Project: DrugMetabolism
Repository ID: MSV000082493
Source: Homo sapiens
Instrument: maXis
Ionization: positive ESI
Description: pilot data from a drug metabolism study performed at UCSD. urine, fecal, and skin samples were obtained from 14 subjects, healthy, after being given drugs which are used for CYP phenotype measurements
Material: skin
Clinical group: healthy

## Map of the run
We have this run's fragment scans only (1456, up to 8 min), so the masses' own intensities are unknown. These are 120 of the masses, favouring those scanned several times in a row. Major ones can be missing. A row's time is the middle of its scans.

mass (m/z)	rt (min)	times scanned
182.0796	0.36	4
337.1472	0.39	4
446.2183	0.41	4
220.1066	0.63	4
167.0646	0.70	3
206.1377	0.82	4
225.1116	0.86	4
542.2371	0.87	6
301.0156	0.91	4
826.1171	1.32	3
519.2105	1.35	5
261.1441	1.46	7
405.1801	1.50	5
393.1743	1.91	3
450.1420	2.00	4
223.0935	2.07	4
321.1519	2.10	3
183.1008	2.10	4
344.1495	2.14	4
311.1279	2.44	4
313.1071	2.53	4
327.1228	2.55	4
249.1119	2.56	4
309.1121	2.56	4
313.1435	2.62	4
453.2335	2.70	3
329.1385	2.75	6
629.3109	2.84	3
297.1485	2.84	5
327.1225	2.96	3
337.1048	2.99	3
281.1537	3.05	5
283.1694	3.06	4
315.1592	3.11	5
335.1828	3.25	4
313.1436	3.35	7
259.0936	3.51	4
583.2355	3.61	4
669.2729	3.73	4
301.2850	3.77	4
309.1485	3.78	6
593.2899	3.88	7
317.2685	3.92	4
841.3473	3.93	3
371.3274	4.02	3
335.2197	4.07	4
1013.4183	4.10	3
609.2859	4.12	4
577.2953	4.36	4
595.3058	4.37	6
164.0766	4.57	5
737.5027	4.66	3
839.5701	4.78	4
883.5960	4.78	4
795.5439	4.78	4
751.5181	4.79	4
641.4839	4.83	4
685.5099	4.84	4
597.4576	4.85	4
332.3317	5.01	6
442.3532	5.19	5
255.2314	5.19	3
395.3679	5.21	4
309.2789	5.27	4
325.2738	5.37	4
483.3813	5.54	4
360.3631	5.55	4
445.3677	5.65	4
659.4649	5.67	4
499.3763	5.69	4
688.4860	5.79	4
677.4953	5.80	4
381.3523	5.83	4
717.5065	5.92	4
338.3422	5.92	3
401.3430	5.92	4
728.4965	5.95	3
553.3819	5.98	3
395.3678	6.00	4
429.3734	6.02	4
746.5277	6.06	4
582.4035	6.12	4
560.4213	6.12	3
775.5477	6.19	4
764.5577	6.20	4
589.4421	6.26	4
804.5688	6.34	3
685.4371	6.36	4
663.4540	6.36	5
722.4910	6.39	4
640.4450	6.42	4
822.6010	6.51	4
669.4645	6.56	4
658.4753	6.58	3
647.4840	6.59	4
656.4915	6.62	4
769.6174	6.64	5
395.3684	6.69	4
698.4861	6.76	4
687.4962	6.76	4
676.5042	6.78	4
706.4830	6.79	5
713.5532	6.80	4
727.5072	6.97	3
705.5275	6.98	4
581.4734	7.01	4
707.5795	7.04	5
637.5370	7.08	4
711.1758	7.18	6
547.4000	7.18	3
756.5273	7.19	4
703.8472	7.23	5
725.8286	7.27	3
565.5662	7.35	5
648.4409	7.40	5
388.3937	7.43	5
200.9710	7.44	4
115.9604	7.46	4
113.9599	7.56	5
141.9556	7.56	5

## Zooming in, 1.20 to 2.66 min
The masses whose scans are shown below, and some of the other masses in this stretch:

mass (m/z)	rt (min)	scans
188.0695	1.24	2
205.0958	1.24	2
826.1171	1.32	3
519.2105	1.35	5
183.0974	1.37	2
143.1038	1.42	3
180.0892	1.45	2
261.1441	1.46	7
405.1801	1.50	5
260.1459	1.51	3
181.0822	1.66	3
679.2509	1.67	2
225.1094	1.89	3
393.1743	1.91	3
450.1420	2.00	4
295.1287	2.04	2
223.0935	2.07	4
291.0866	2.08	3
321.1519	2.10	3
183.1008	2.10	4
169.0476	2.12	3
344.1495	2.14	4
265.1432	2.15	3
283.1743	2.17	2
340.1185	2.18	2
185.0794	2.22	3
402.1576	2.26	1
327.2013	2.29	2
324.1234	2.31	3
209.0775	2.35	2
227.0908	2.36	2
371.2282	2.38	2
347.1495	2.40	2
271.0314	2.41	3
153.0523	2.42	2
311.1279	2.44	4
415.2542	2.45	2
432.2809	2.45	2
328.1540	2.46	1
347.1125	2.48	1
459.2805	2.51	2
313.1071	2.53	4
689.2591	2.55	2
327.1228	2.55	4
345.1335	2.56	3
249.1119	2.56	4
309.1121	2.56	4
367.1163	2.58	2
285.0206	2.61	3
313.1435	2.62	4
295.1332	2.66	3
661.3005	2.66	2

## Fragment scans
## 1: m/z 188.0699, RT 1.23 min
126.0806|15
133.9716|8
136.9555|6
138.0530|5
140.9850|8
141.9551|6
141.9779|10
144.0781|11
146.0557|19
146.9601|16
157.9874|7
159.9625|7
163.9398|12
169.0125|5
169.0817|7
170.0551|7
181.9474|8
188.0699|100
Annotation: The ion is C11H10NO2+. A better scan would help confirm this.

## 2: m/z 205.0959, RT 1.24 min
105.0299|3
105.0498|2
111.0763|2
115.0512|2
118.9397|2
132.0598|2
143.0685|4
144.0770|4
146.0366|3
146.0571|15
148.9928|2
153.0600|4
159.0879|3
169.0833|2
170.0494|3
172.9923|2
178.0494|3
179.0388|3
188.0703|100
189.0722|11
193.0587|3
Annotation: Ion C11H13N2O2+, likely [M+H]+ of C11H12N2O2; structure open. A better scan would help confirm this.
Possible structures for C11H12N2O2 [M+H]+ (probability): 33% Tryptophan, NC(Cc1c[nH]c2ccccc12)C(=O)O; 16% 2-(1H-indol-3-ylmethylamino)acetic acid, O=C(O)CNCc1c[nH]c2ccccc12; 51% not listed
Annotated peaks: m/z 188.0703 C11H10NO2+ loss of NH3

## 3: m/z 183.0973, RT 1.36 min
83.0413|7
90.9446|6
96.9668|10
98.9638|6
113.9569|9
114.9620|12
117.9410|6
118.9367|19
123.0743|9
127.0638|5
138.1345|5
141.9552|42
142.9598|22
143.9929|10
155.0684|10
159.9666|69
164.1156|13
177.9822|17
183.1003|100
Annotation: Likely inorganic or metal-containing ion. A better scan would help confirm this.

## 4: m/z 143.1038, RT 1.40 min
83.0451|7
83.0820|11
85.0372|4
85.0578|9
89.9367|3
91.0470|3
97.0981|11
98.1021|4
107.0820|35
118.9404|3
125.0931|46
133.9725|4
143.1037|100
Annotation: Tentative composition C6H16NaO2+. This ion alone may not settle the call.
Annotated peaks: m/z 83.0451 C3H8NaO+ loss of C3H8O; m/z 125.0931 C6H14NaO+ loss of H2O; m/z 143.1037 C6H16NaO2+ precursor

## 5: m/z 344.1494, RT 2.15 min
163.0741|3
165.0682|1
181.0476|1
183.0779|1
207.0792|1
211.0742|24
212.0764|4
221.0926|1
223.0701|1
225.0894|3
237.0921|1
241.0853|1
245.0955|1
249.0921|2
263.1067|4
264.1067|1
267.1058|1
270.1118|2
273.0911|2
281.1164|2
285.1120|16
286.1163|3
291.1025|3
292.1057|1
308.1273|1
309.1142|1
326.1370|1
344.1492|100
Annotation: The ion is C19H22NO5+.
Annotated peaks: m/z 163.0741 C10H11O2+; m/z 165.0682 C13H9+; m/z 183.0779 C13H11O+; m/z 211.0742 C14H11O2+; m/z 225.0894 C15H13O2+; m/z 237.0921 C16H13O2+; m/z 241.0853 C15H13O3+; m/z 245.0955 C18H13O+; m/z 249.0921 C17H13O2+; m/z 263.1067 C18H15O2+; m/z 270.1118 C16H16NO3+ loss of C3H6O2; m/z 273.0911 C19H13O2+; m/z 281.1164 C18H17O3+ loss of CH5NO2; m/z 285.1120 C17H17O4+ loss of C2H5NO; m/z 291.1025 C19H15O3+ loss of 2 H2O + NH3; m/z 308.1273 C19H18NO3+ loss of 2 H2O; m/z 326.1370 C19H20NO4+ loss of H2O; m/z 344.1492 C19H22NO5+ precursor

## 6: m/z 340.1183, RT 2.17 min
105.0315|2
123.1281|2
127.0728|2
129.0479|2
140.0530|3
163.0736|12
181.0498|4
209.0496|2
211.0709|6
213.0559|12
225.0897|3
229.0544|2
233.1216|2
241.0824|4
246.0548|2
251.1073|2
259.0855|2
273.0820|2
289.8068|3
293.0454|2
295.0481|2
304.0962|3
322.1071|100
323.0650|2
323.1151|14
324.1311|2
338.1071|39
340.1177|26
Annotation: Tentative composition C19H18NO5+.
Annotated peaks: m/z 163.0736 C10H11O2+; m/z 322.1071 C19H16NO4+ loss of H2O; m/z 340.1177 C19H18NO5+ precursor

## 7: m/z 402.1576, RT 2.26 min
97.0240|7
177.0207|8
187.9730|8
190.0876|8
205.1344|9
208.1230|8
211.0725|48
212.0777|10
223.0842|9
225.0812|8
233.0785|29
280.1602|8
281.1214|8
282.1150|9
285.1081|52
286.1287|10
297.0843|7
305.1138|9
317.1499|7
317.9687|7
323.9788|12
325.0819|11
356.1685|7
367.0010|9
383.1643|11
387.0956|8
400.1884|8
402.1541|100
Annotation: Ranked ion formulas (unconfirmed): C20H25N3O4P+, score 0.17.

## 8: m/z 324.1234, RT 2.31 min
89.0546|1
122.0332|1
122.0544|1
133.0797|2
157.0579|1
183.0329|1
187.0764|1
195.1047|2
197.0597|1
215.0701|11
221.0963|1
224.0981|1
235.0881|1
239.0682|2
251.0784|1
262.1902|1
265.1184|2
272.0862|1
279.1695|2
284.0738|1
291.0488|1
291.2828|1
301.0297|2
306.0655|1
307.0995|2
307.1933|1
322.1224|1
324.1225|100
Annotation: Tentative composition C19H18NO4+. A better scan would help confirm this.
Annotated peaks: m/z 187.0764 C12H11O2+; m/z 197.0597 C13H9O2+; m/z 215.0701 C13H11O3+; m/z 221.0963 C16H13O+; m/z 239.0682 C15H11O3+ loss of C4H7NO; m/z 265.1184 C18H17O2+ loss of CHNO2; m/z 324.1225 C19H18NO4+ precursor

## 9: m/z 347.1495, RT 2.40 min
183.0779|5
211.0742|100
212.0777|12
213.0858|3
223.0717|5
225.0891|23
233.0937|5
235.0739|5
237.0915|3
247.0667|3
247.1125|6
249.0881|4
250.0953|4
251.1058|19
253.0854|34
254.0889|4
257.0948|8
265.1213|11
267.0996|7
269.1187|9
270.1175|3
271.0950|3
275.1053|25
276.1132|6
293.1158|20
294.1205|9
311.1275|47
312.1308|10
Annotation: [M+H]+ of C19H22O6; a weak lead is Oc1ccc2cc1-c1cc(ccc1O)CC(O)C(O)CC(O)C(O)C2 or something close to it.
Possible structures for C19H22O6 [M+H]+ (probability): 35% Oc1ccc2cc1-c1cc(ccc1O)CC(O)C(O)CC(O)C(O)C2; 11% Oc1ccc2cc1-c1cc(ccc1O)CC(O)C(O)C(O)CC(O)C2; 54% not listed
Annotated peaks: m/z 183.0779 C13H11O+; m/z 211.0742 C14H11O2+; m/z 225.0891 C15H13O2+; m/z 233.0937 C17H13O+; m/z 235.0739 C16H11O2+; m/z 247.1125 C18H15O+; m/z 249.0881 C17H13O2+; m/z 251.1058 C17H15O2+; m/z 253.0854 C16H13O3+; m/z 257.0948 C19H13O+; m/z 265.1213 C18H17O2+; m/z 267.0996 C17H15O3+; m/z 269.1187 C17H17O3+ loss of C2H6O3; m/z 275.1053 C19H15O2+; m/z 293.1158 C19H17O3+ loss of 3 H2O; m/z 311.1275 C19H19O4+ loss of 2 H2O

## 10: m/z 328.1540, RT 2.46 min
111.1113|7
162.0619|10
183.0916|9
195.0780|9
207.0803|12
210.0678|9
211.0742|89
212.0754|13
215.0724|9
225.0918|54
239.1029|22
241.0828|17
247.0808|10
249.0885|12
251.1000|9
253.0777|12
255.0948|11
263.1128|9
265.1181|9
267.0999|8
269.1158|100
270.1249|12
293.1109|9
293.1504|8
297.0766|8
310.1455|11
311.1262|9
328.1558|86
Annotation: The ion is C19H22NO4+.
Possible structures for C19H18O4 [M+NH4]+ (probability): 8% O=C1CCc2ccc(O)c(c2)-c2cc(ccc2O)CCC2OC12; 4% O=C1Cc2ccc(O)c(c2)-c2cc(ccc2O)CCCC2OC12; 88% not listed
Annotated peaks: m/z 195.0780 C14H11O+; m/z 207.0803 C15H11O+; m/z 211.0742 C14H11O2+; m/z 225.0918 C15H13O2+; m/z 241.0828 C15H13O3+ loss of C4H9NO; m/z 249.0885 C17H13O2+; m/z 267.0999 C17H15O3+ loss of C2H7NO; m/z 269.1158 C17H17O3+ loss of C2H5NO; m/z 310.1455 C19H20NO3+ loss of H2O; m/z 311.1262 C19H19O4+ loss of NH3; m/z 328.1558 C19H22NO4+ precursor

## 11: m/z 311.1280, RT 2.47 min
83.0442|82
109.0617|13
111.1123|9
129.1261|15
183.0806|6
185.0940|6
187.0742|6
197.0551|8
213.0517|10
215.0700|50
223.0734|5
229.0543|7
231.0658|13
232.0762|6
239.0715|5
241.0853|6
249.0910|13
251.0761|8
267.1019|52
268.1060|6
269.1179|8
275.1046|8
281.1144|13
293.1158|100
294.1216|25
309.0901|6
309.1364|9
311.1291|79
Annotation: Elutes with scan 9, and together they fit one molecule, C19H22O6, as [M+H]+ there and [M+H-2H2O]+ here. The ion is then C19H19O4+.
Annotated peaks: m/z 183.0806 C13H11O+; m/z 185.0940 C13H13O+; m/z 187.0742 C12H11O2+; m/z 213.0517 C13H9O3+ loss of C6H10O; m/z 215.0700 C13H11O3+ loss of C6H8O; m/z 223.0734 C15H11O2+ loss of C4H8O2; m/z 231.0658 C13H11O4+ loss of C6H8; m/z 239.0715 C15H11O3+ loss of C4H8O; m/z 241.0853 C15H13O3+ loss of C4H6O; m/z 249.0910 C17H13O2+ loss of C2H6O2; m/z 267.1019 C17H15O3+ loss of C2H4O; m/z 269.1179 C17H17O3+ loss of C2H2O; m/z 275.1046 C19H15O2+ loss of 2 H2O; m/z 281.1144 C18H17O3+ loss of CH2O; m/z 293.1158 C19H17O3+ loss of H2O; m/z 311.1291 C19H19O4+ precursor

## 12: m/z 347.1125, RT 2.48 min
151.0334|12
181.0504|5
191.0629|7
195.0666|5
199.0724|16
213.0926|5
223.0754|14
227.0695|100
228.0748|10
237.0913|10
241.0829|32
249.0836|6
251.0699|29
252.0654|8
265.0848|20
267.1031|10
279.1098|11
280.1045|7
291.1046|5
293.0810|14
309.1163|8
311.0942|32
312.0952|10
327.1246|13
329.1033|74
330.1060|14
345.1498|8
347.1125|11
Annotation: Ion C18H19O7+, likely [M+H]+ of C18H18O7; structure open.
Possible structures for C18H18O7 [M+H]+ (probability): 16% CCCC1OC(CC(=O)O)CC23OC12C(=O)c1c(O)cccc1C3=O; 4% O=C(O)CCCC1=C(CCCC(=O)O)C(=O)c2c(O)cccc2C1=O; 3% CCCC1OC2CC(=O)OC2C2C(=O)c3cccc(O)c3C(=O)C12O (in silico); 77% not listed
Annotated peaks: m/z 181.0504 C9H9O4+; m/z 199.0724 C13H11O2+; m/z 223.0754 C15H11O2+; m/z 227.0695 C14H11O3+; m/z 237.0913 C16H13O2+; m/z 241.0829 C15H13O3+; m/z 251.0699 C16H11O3+; m/z 265.0848 C17H13O3+; m/z 267.1031 C17H15O3+ loss of CH4O4; m/z 293.0810 C18H13O4+ loss of 3 H2O; m/z 329.1033 C18H17O6+ loss of H2O; m/z 347.1125 C18H19O7+ precursor

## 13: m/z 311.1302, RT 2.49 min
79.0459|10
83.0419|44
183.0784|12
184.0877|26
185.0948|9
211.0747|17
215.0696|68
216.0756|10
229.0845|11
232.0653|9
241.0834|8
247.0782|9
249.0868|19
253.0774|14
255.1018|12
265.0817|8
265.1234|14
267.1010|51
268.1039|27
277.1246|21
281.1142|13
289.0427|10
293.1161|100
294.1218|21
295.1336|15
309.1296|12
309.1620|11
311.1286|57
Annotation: Elutes with scan 9, and together they fit one molecule, C19H22O6, as [M+H]+ there and [M+H-2H2O]+ here. The ion is then C19H19O4+.
Annotated peaks: m/z 183.0784 C13H11O+; m/z 185.0948 C13H13O+; m/z 211.0747 C14H11O2+; m/z 215.0696 C13H11O3+ loss of C6H8O; m/z 229.0845 C14H13O3+ loss of C5H6O; m/z 241.0834 C15H13O3+ loss of C4H6O; m/z 255.1018 C16H15O3+ loss of C3H4O; m/z 265.1234 C18H17O2+ loss of CH2O2; m/z 267.1010 C17H15O3+ loss of C2H4O; m/z 281.1142 C18H17O3+ loss of CH2O; m/z 293.1161 C19H17O3+ loss of H2O; m/z 311.1286 C19H19O4+ precursor

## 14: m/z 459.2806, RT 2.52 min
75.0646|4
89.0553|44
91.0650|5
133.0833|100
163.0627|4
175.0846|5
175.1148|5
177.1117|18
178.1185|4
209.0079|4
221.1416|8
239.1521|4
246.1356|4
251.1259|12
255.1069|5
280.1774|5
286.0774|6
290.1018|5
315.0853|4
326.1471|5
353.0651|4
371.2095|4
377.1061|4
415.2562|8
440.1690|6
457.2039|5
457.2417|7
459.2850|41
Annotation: The ion is C20H43O11+. Some main peaks are unassigned, so the spectrum may be mixed.

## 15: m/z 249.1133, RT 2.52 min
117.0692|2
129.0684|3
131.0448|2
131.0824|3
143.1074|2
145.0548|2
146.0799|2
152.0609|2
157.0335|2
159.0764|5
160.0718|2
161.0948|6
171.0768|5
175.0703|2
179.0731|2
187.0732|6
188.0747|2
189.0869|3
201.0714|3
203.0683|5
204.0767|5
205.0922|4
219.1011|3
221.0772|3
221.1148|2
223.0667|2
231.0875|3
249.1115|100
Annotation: Tentative composition C14H17O4+.

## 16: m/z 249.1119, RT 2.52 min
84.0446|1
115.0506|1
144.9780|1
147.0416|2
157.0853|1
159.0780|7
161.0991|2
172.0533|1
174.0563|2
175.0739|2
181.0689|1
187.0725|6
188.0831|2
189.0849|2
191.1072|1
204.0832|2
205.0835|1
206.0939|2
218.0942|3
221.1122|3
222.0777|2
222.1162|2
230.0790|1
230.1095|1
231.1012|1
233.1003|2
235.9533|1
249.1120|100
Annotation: Tentative composition C14H17O4+.

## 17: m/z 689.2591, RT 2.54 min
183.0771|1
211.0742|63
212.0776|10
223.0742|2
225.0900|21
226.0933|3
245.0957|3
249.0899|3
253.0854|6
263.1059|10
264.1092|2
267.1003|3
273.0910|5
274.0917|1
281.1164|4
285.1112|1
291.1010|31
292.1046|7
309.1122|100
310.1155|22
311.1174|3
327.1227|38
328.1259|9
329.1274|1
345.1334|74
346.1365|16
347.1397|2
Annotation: The ion is C38H41O12+.
Annotated peaks: m/z 211.0742 C14H11O2+; m/z 225.0900 C15H13O2+; m/z 253.0854 C16H13O3+; m/z 263.1059 C18H15O2+; m/z 273.0910 C19H13O2+; m/z 281.1164 C18H17O3+; m/z 291.1010 C19H15O3+; m/z 309.1122 C19H17O4+; m/z 327.1227 C19H19O5+; m/z 345.1334 C19H21O6+

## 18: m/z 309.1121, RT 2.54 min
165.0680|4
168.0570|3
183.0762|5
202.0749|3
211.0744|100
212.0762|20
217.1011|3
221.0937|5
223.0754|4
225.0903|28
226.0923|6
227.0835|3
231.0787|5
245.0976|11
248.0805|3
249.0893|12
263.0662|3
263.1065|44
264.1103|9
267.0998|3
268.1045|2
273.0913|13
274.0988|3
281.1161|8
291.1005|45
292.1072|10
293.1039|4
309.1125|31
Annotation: Ion C19H17O4+, likely [M+H]+ of C19H16O4; structure open.
Possible structures for C19H16O4 [M+H]+ (probability): 13% O=C1C=Cc2ccc(O)c(c2)-c2cc(ccc2O)CCC(=O)C1 (in silico); 4% O=C1C=CC(=O)Cc2ccc(O)c(c2)-c2cc(ccc2O)CC1 (in silico); 83% not listed
Annotated peaks: m/z 211.0744 C14H11O2+ loss of C5H6O2; m/z 221.0937 C16H13O+ loss of C3H4O3; m/z 223.0754 C15H11O2+ loss of C4H6O2; m/z 225.0903 C15H13O2+ loss of C4H4O2; m/z 231.0787 C17H11O+ loss of C2H6O3; m/z 245.0976 C18H13O+ loss of CH2O2 + H2O; m/z 249.0893 C17H13O2+ loss of C2H4O2; m/z 263.1065 C18H15O2+ loss of CH2O2; m/z 273.0913 C19H13O2+ loss of 2 H2O; m/z 281.1161 C18H17O3+ loss of CO; m/z 291.1005 C19H15O3+ loss of H2O; m/z 309.1125 C19H17O4+ precursor

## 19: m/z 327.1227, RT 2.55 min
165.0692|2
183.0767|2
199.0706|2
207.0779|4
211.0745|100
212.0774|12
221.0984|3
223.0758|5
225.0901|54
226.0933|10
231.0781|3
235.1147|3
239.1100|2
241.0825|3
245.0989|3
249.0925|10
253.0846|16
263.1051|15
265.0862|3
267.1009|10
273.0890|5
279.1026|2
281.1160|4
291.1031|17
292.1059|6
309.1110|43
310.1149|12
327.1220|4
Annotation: Ion C19H19O5+, likely [M+H]+ of C19H18O5; structure open.
Possible structures for C19H18O5 [M+H]+ (probability): 11% O=C1CCc2ccc(O)c(c2)-c2cc(ccc2O)CCC(=O)C1O; 89% not listed
Annotated peaks: m/z 207.0779 C15H11O+; m/z 211.0745 C14H11O2+; m/z 223.0758 C15H11O2+; m/z 225.0901 C15H13O2+; m/z 249.0925 C17H13O2+ loss of C2H6O3; m/z 253.0846 C16H13O3+ loss of C3H6O2; m/z 263.1051 C18H15O2+ loss of CH2O2 + H2O; m/z 267.1009 C17H15O3+ loss of C2H4O2; m/z 273.0890 C19H13O2+ loss of 3 H2O; m/z 291.1031 C19H15O3+ loss of 2 H2O; m/z 309.1110 C19H17O4+ loss of H2O; m/z 327.1220 C19H19O5+ precursor

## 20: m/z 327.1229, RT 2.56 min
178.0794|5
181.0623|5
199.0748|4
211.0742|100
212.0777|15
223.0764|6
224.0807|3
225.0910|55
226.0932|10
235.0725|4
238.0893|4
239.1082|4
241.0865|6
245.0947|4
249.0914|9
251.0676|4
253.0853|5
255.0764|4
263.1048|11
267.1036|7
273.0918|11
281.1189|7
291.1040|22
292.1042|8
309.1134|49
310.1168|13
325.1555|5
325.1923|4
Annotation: Ion C19H19O5+, likely [M+H]+ of C19H18O5; structure open.
Possible structures for C19H18O5 [M+H]+ (probability): 11% O=C1CCc2ccc(O)c(c2)-c2cc(ccc2O)CCC(=O)C1O; 89% not listed
Annotated peaks: m/z 181.0623 C13H9O+; m/z 211.0742 C14H11O2+; m/z 223.0764 C15H11O2+; m/z 225.0910 C15H13O2+; m/z 235.0725 C16H11O2+ loss of C3H8O3; m/z 241.0865 C15H13O3+ loss of C4H6O2; m/z 249.0914 C17H13O2+ loss of C2H6O3; m/z 251.0676 C16H11O3+ loss of C3H8O2; m/z 253.0853 C16H13O3+ loss of C3H6O2; m/z 263.1048 C18H15O2+ loss of CH2O2 + H2O; m/z 273.0918 C19H13O2+ loss of 3 H2O; m/z 281.1189 C18H17O3+ loss of CH2O2; m/z 309.1134 C19H17O4+ loss of H2O

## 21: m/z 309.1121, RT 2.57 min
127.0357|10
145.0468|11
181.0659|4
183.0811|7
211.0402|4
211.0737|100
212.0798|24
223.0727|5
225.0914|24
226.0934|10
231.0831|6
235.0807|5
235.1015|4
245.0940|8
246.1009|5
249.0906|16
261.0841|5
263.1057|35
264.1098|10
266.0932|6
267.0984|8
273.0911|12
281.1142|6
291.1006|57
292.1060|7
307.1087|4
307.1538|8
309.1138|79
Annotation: Appears at about the same time as scan 19, and together they fit one molecule, C19H18O5, as [M+H]+ there and [M+H-H2O]+ here. That would make the ion C19H17O4+.
Possible structures for C19H16O4 [M+H]+ (probability): 13% O=C1C=Cc2ccc(O)c(c2)-c2cc(ccc2O)CCC(=O)C1 (in silico); 4% O=C1C=CC(=O)Cc2ccc(O)c(c2)-c2cc(ccc2O)CC1 (in silico); 83% not listed
Annotated peaks: m/z 183.0811 C13H11O+; m/z 211.0402 C13H7O3+ loss of C6H10O; m/z 211.0737 C14H11O2+ loss of C5H6O2; m/z 223.0727 C15H11O2+ loss of C4H6O2; m/z 225.0914 C15H13O2+ loss of C4H4O2; m/z 245.0940 C18H13O+ loss of CH2O2 + H2O; m/z 249.0906 C17H13O2+ loss of C2H4O2; m/z 263.1057 C18H15O2+ loss of CH2O2; m/z 267.0984 C17H15O3+ loss of C2H2O; m/z 273.0911 C19H13O2+ loss of 2 H2O; m/z 281.1142 C18H17O3+ loss of CO; m/z 291.1006 C19H15O3+ loss of H2O; m/z 309.1138 C19H17O4+ precursor

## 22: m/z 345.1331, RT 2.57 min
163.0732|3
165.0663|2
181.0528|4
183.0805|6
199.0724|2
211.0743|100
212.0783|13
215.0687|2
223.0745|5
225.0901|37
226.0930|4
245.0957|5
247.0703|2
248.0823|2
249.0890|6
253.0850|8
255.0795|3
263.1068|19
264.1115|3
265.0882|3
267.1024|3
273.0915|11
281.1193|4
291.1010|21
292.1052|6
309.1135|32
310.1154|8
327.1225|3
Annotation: Ion C19H21O6+, likely [M+H]+ of C19H20O6; structure open.
Possible structures for C19H20O6 [M+H]+ (probability): 13% carpinontriol B, O=C1CCc2ccc(O)c(c2)-c2cc(ccc2O)CC(O)C(O)C1O; 11% Carpinontriol A, O=C1CC(O)C(O)Cc2ccc(O)c(c2)-c2cc(ccc2O)CC1O; 4% O=C1CC(O)Cc2ccc(O)c(c2)-c2cc(ccc2O)CC(O)C1O; 72% not listed
Annotated peaks: m/z 183.0805 C13H11O+; m/z 211.0743 C14H11O2+; m/z 223.0745 C15H11O2+; m/z 225.0901 C15H13O2+; m/z 245.0957 C18H13O+; m/z 249.0890 C17H13O2+; m/z 253.0850 C16H13O3+ loss of C3H8O3; m/z 263.1068 C18H15O2+; m/z 273.0915 C19H13O2+; m/z 291.1010 C19H15O3+ loss of 3 H2O; m/z 309.1135 C19H17O4+ loss of 2 H2O

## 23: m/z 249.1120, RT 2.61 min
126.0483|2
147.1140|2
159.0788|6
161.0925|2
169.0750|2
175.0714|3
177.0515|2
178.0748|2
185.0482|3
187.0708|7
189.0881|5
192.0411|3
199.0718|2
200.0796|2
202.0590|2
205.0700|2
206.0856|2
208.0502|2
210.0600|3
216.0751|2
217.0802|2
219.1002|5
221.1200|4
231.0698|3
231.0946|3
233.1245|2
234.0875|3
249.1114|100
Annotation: Tentative composition C14H17O4+.

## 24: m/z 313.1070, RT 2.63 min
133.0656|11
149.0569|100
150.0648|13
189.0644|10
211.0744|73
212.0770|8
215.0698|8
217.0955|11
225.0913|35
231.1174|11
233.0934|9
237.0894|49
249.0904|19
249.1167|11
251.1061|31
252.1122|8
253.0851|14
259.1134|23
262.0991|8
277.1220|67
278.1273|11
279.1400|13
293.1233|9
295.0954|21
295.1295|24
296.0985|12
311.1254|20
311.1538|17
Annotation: Tentative composition C18H17O5+. Some main peaks are unassigned, so the spectrum may be mixed.

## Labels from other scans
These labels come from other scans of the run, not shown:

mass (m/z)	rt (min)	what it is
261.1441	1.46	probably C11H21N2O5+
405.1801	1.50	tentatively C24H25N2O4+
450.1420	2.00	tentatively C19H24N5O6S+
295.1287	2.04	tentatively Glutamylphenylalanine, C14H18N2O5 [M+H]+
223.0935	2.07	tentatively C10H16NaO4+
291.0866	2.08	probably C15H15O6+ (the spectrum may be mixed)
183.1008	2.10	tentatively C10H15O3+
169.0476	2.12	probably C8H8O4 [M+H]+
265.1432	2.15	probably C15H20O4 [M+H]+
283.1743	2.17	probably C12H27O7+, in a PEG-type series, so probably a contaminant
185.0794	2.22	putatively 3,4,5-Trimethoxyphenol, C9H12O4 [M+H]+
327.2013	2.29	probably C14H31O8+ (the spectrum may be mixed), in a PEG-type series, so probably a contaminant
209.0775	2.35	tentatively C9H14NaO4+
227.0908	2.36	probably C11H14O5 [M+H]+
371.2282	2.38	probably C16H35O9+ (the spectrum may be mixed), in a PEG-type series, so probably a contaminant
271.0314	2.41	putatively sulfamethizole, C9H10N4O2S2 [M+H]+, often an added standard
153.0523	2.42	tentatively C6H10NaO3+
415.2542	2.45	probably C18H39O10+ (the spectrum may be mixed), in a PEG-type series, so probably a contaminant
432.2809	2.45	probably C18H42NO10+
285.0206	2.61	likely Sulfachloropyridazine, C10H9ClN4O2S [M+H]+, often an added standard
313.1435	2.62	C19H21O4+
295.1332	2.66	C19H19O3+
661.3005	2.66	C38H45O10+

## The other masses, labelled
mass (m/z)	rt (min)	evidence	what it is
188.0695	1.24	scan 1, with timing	probably [M+H-NH3]+ of the molecule that gives 205.0958 (C11H12N2O2)
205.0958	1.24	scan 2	probably C11H12N2O2 [M+H]+
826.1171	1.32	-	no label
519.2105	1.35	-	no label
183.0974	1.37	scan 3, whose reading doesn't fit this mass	no label
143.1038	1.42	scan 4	tentatively C6H16NaO2+
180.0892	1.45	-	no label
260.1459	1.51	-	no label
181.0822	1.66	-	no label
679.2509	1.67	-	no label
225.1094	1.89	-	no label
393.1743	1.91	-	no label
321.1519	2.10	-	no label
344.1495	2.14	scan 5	C19H22NO5+
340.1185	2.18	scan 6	tentatively C19H18NO5+
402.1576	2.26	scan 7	no label
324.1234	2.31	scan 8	tentatively C19H18NO4+
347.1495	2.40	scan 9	tentatively Oc1ccc2cc1-c1cc(ccc1O)CC(O)C(O)CC(O)C(O)C2 or an isomer, C19H22O6 [M+H]+
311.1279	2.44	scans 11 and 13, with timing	probably [M+H-2H2O]+ of the molecule that gives 347.1495 (tentatively Oc1ccc2cc1-c1cc(ccc1O)CC(O)C(O)CC(O)C(O)C2 or an isomer)
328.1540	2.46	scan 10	C19H22NO4+
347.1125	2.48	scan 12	probably C18H18O7 [M+H]+
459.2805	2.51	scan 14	probably C20H43O11+ (the spectrum may be mixed), in a PEG-type series, so probably a contaminant
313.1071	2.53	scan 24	tentatively C18H17O5+ (the spectrum may be mixed)
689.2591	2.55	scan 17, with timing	probably [2M+H]+ of the molecule that gives 345.1335 (C19H20O6)
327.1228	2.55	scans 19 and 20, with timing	probably [M+H-H2O]+ of the molecule that gives 345.1335 (C19H20O6)
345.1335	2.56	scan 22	probably C19H20O6 [M+H]+
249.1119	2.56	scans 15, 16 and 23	tentatively C14H17O4+
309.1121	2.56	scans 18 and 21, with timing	probably [M+H-2H2O]+ of the molecule that gives 345.1335 (C19H20O6)
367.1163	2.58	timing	probably [M+Na]+ of the molecule that gives 345.1335 (C19H20O6)

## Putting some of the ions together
- At 1.24 min, 2 masses probably come from one molecule, C11H12N2O2: 205.0958 [M+H]+ and 188.0695 [M+H-NH3]+.
- At 2.40 min, 2 masses probably come from one molecule, tentatively Oc1ccc2cc1-c1cc(ccc1O)CC(O)C(O)CC(O)C(O)C2 or an isomer (C19H22O6): 347.1495 [M+H]+ and 311.1279 [M+H-2H2O]+.
- At 2.56 min, 5 masses probably come from one molecule, C19H20O6: 345.1335 [M+H]+, 367.1163 [M+Na]+, 327.1228 [M+H-H2O]+, 309.1121 [M+H-2H2O]+ and 689.2591 [2M+H]+.